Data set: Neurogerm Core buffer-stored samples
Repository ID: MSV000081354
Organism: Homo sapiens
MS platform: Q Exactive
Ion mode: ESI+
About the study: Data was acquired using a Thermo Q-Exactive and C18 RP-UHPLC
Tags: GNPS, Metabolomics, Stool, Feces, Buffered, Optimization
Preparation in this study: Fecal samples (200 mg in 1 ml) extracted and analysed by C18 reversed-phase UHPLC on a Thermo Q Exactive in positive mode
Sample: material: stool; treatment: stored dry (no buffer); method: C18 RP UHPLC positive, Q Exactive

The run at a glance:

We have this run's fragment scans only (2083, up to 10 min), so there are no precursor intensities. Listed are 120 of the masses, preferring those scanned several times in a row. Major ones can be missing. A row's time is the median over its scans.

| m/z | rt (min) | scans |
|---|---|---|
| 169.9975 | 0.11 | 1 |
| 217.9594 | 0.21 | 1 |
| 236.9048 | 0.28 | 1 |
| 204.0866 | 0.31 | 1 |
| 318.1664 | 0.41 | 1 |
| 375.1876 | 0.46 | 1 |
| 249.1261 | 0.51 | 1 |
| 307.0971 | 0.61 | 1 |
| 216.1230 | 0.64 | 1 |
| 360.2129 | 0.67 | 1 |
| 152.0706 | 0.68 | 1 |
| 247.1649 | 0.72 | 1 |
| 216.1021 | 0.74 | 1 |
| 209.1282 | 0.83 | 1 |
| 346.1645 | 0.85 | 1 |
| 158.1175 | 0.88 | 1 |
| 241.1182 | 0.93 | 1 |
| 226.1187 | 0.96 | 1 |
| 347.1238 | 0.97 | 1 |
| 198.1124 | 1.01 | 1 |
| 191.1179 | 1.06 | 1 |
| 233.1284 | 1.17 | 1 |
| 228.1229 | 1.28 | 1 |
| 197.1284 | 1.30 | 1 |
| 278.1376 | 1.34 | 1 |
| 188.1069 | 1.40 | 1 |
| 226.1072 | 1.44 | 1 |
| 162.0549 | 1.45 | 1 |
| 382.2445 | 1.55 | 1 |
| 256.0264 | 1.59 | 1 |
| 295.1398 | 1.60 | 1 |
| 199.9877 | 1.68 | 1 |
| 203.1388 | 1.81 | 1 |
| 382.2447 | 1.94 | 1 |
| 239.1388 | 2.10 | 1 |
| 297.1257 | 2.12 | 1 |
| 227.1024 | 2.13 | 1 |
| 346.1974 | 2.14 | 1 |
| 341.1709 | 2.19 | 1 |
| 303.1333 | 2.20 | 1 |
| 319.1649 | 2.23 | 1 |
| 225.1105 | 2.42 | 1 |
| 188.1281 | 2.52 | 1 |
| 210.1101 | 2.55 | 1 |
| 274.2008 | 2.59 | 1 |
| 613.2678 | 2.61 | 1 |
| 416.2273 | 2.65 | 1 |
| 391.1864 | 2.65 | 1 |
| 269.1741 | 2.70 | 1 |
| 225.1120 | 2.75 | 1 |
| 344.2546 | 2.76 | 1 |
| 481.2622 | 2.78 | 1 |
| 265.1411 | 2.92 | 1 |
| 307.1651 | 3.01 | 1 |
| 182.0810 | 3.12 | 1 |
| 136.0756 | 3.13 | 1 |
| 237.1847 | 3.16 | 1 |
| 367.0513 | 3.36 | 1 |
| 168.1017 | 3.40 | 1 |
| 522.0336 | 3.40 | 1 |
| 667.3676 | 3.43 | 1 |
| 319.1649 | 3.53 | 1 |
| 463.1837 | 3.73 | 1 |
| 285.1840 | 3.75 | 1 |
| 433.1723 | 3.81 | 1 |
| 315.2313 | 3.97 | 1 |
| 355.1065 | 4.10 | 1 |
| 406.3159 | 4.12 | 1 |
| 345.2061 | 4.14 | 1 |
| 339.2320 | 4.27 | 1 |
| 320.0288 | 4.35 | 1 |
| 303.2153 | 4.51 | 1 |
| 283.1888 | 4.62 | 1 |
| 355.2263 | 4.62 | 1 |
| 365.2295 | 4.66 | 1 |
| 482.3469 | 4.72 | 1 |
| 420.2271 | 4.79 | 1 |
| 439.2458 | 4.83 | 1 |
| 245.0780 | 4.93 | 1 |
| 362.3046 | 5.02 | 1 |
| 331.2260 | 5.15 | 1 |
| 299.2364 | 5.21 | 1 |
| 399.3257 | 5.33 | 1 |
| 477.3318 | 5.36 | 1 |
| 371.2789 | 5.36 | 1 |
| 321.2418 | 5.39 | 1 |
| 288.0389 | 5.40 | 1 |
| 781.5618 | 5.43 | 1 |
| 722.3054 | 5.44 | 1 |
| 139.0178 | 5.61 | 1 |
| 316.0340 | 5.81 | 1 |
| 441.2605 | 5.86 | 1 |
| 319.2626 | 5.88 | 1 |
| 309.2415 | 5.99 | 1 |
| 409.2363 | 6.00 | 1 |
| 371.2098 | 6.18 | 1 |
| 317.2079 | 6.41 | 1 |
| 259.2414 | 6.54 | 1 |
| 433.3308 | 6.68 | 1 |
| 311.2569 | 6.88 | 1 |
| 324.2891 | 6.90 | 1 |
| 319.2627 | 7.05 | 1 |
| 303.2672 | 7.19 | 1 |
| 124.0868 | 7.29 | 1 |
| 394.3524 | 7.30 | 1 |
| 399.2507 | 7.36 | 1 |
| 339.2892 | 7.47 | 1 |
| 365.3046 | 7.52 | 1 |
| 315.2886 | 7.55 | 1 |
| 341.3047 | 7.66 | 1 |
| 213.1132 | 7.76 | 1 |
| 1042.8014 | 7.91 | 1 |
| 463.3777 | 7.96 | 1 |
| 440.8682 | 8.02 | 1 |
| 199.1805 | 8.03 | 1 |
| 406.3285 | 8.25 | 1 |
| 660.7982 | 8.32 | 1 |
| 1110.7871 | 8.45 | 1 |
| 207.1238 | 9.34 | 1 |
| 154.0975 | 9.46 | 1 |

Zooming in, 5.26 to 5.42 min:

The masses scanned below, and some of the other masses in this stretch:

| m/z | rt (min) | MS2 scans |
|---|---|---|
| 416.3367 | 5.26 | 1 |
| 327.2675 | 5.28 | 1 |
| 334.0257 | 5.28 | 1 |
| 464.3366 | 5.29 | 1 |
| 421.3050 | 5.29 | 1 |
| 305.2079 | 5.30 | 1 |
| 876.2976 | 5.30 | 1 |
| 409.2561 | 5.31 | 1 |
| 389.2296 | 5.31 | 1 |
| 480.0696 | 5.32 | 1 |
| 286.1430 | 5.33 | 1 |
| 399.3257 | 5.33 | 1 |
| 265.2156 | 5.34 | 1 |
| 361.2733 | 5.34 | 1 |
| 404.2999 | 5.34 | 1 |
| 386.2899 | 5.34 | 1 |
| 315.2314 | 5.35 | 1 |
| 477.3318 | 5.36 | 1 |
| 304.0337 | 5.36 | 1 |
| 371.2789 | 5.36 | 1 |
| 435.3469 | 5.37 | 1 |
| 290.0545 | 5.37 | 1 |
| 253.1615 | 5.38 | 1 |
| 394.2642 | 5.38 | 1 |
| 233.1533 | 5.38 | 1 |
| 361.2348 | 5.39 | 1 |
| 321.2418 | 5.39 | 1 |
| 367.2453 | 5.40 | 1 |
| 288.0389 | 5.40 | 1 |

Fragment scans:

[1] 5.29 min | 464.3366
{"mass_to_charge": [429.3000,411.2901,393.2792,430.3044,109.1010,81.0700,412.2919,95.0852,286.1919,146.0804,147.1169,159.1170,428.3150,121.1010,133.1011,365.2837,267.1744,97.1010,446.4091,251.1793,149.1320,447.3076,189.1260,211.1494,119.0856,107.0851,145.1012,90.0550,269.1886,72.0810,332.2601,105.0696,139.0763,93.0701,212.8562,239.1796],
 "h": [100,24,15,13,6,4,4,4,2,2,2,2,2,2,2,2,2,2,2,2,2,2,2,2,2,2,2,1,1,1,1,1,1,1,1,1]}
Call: Assigned product ions: 429.3000 C27H41O4+, 411.2901 C27H39O3+, 393.2792 C27H37O2+, 109.1010 C8H13+, 81.0700 C6H9+. Ion formula C27H46NO5+; adduct and structure open. Confidence 0.95.

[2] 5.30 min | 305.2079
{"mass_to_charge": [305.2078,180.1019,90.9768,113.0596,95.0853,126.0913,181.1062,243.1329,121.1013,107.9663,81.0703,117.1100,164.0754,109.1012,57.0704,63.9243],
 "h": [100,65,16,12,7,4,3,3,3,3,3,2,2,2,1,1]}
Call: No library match. No formula scored well. Fragments with one fitting formula: 126.0913 C7H12NO+, 113.0596 C6H9O2+, 95.0853 C7H11+.

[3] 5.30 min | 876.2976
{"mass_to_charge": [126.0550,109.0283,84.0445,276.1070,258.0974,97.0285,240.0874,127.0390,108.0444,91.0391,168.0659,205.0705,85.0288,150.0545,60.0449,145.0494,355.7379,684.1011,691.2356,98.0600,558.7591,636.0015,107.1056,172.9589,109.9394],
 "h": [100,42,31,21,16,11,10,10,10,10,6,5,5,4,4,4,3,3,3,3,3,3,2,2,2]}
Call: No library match. No formula scored well. Fragments with one fitting formula: 127.0390 C6H7O3+, 126.0550 C6H8NO2+, 108.0444 C6H6NO+, 97.0285 C5H5O2+, 84.0445 C4H6NO+. Often a marker: 84.0445 (glutamate or glutamine fragment); isomers are possible.

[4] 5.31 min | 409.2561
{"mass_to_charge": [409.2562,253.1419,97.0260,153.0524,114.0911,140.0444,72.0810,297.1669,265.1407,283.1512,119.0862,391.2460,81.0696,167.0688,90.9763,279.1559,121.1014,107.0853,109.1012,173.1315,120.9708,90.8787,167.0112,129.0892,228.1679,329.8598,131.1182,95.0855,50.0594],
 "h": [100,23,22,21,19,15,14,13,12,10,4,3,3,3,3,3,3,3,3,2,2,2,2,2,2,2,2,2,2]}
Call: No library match. No formula scored well. Neutral losses: H2O to 391.2460. Fragments with one fitting formula: 121.1014 C9H13+, 119.0862 C9H11+, 107.0853 C8H11+, 81.0696 C6H9+, 72.0810 C4H10N+.

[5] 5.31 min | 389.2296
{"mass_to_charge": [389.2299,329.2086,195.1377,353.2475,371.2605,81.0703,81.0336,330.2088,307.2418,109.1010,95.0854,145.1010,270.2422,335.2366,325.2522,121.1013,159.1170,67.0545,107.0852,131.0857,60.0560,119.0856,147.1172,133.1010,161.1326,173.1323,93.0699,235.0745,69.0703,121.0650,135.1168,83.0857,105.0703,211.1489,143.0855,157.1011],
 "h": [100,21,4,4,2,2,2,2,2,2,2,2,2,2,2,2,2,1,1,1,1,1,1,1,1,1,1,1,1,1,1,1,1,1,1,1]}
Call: Assigned product ions: 329.2086 C19H30NaO3+, 195.1377 C12H19O2+. Ion formula C21H34NaO5+; adduct and structure open. Confidence 0.99.

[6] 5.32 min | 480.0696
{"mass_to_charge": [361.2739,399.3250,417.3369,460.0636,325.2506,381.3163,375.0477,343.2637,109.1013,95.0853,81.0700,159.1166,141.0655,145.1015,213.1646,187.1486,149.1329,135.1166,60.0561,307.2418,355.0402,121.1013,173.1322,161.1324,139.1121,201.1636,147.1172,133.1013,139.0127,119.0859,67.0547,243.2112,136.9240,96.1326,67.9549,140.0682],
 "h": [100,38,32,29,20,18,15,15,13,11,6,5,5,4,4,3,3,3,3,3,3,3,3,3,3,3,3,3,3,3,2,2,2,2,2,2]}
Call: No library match. No formula scored well. Neutral losses: HF to 460.0636. Fragments with one fitting formula: 159.1166 C12H15+, 109.1013 C8H13+, 95.0853 C7H11+, 81.0700 C6H9+.

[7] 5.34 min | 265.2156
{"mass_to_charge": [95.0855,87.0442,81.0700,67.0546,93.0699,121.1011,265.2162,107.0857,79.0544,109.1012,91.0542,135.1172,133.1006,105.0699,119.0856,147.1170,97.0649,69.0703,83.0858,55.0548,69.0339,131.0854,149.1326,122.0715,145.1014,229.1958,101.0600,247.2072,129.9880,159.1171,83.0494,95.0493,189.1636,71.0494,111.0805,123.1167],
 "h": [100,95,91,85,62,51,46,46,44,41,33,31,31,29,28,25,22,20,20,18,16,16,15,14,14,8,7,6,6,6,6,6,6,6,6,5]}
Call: Ion formula C17H29O2+; adduct and structure open. Confidence 1.00.

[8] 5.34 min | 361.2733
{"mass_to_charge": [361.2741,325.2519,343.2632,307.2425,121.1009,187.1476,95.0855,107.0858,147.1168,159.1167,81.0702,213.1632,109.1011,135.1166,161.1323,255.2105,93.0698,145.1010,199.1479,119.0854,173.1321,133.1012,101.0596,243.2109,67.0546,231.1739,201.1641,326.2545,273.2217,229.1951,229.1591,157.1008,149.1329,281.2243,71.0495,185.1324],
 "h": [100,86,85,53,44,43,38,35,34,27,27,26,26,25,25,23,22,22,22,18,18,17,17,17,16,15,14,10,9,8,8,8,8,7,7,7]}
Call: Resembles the [M+H-H2O]+ spectrum of cholic acid (CC(CCC(=O)O)C1CCC2C3C(O)CC4CC(O)CCC4(C)C3CC(O)C12C, m/z 391.2843); the precursor differs by -CH2O. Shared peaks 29, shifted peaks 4. That gives C23H37O3+. The formula is firmer than the structure.

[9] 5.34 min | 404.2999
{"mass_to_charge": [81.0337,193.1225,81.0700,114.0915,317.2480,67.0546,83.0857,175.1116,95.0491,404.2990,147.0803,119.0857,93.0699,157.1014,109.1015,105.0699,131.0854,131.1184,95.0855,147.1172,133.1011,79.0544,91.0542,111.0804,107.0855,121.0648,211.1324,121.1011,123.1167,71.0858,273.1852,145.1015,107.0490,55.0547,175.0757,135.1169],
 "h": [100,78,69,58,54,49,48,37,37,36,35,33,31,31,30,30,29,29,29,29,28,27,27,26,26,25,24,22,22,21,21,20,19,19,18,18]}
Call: Tentative composition C21H42NO6+. A better scan would help confirm this. Confidence 0.87.

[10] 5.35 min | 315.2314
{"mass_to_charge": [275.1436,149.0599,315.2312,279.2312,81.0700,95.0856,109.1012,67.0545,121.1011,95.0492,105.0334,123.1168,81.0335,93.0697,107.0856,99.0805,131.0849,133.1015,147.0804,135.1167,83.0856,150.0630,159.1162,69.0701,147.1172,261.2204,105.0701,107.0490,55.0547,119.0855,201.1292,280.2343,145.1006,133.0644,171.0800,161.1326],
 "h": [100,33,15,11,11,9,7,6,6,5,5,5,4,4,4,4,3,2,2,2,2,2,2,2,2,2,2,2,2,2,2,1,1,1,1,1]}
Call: Tentative composition C21H31O2+. Some main peaks are unassigned, so the spectrum may be mixed.

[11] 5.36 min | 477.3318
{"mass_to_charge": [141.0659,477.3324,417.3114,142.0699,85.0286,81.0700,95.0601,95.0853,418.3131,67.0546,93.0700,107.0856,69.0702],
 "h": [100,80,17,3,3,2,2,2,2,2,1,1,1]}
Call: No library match. Candidate ion formulas, none certain: C27H45N2O5+, score 0.82. If C27H45N2O5+: peaks explained: 417.3114 C25H41N2O3+, 141.0659 C6H9N2O2+. Neutral losses: C2H4O2 to 417.3114.

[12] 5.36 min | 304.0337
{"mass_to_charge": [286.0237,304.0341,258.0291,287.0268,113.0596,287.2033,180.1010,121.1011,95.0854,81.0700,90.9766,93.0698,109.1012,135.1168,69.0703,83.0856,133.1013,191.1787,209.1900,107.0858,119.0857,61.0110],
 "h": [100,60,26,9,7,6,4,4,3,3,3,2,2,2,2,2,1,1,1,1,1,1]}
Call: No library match. Candidate ion formulas, none certain: C7H16NO8P2+, score 0.13. Neutral losses: H2O to 286.0237, CH2O2 to 258.0291. Fragments with one fitting formula: 113.0596 C6H9O2+.

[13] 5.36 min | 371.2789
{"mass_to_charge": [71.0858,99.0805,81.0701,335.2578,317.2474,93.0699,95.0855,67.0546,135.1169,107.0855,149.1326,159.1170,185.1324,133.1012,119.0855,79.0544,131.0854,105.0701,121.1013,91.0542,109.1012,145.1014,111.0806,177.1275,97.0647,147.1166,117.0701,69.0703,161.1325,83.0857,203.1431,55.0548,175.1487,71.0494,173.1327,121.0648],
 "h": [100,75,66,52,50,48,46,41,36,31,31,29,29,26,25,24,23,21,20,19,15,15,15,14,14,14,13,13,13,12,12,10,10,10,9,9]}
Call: Peaks explained: 99.0805 C6H11O+, 71.0858 C5H11+. Best formula C21H38O5 as [M+H]+; not identified further.

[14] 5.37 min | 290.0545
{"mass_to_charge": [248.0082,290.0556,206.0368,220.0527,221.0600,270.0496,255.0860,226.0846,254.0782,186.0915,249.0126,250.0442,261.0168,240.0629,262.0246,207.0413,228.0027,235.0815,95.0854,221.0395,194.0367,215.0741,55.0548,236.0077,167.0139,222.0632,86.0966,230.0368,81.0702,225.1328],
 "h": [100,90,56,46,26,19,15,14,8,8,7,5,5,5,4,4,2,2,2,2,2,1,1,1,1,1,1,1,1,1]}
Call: Fragment formulas: 248.0082 C10H6ClF3NO+, 206.0368 C11H9ClNO+. Ion C13H12ClF3NO+, likely [M+H]+ of C13H11ClF3NO; structure open. Confidence 0.84.

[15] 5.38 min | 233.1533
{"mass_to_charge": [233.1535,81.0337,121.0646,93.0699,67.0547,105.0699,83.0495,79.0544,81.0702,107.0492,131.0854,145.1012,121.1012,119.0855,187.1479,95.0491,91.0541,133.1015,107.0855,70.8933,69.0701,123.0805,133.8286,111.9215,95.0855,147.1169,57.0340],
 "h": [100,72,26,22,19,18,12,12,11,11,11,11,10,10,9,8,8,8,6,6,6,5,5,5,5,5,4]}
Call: Fragments: 121.0646 C8H9O+, 81.0337 C5H5O+. Ion formula C15H21O2+; adduct and structure open. Confidence 1.00.

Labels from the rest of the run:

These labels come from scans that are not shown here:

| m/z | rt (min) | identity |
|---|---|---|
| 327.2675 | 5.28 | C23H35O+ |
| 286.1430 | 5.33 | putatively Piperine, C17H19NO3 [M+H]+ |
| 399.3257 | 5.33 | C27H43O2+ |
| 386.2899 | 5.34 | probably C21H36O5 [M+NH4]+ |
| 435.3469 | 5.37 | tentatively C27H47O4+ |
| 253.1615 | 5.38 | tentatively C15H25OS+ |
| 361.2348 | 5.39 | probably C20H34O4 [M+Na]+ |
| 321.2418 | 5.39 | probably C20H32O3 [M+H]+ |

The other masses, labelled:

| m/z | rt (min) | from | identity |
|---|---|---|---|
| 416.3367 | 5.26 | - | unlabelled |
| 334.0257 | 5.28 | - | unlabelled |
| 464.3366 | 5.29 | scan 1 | C27H46NO5+ |
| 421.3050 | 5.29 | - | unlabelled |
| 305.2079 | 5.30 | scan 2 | unlabelled |
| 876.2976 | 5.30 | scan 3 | unlabelled |
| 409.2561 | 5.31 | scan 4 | unlabelled |
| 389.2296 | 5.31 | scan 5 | C21H34NaO5+ |
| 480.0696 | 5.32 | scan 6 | unlabelled |
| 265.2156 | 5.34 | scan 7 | C17H29O2+ |
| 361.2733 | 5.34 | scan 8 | C23H37O3+ |
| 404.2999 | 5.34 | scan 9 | tentatively C21H42NO6+ |
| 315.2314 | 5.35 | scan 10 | tentatively C21H31O2+ (the spectrum may be mixed) |
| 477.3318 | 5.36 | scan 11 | unlabelled |
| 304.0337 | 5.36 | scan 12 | unlabelled |
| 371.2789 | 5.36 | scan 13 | probably C21H38O5 [M+H]+ |
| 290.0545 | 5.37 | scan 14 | probably C13H11ClF3NO [M+H]+ |
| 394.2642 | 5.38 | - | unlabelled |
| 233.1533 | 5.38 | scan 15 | C15H21O2+ |
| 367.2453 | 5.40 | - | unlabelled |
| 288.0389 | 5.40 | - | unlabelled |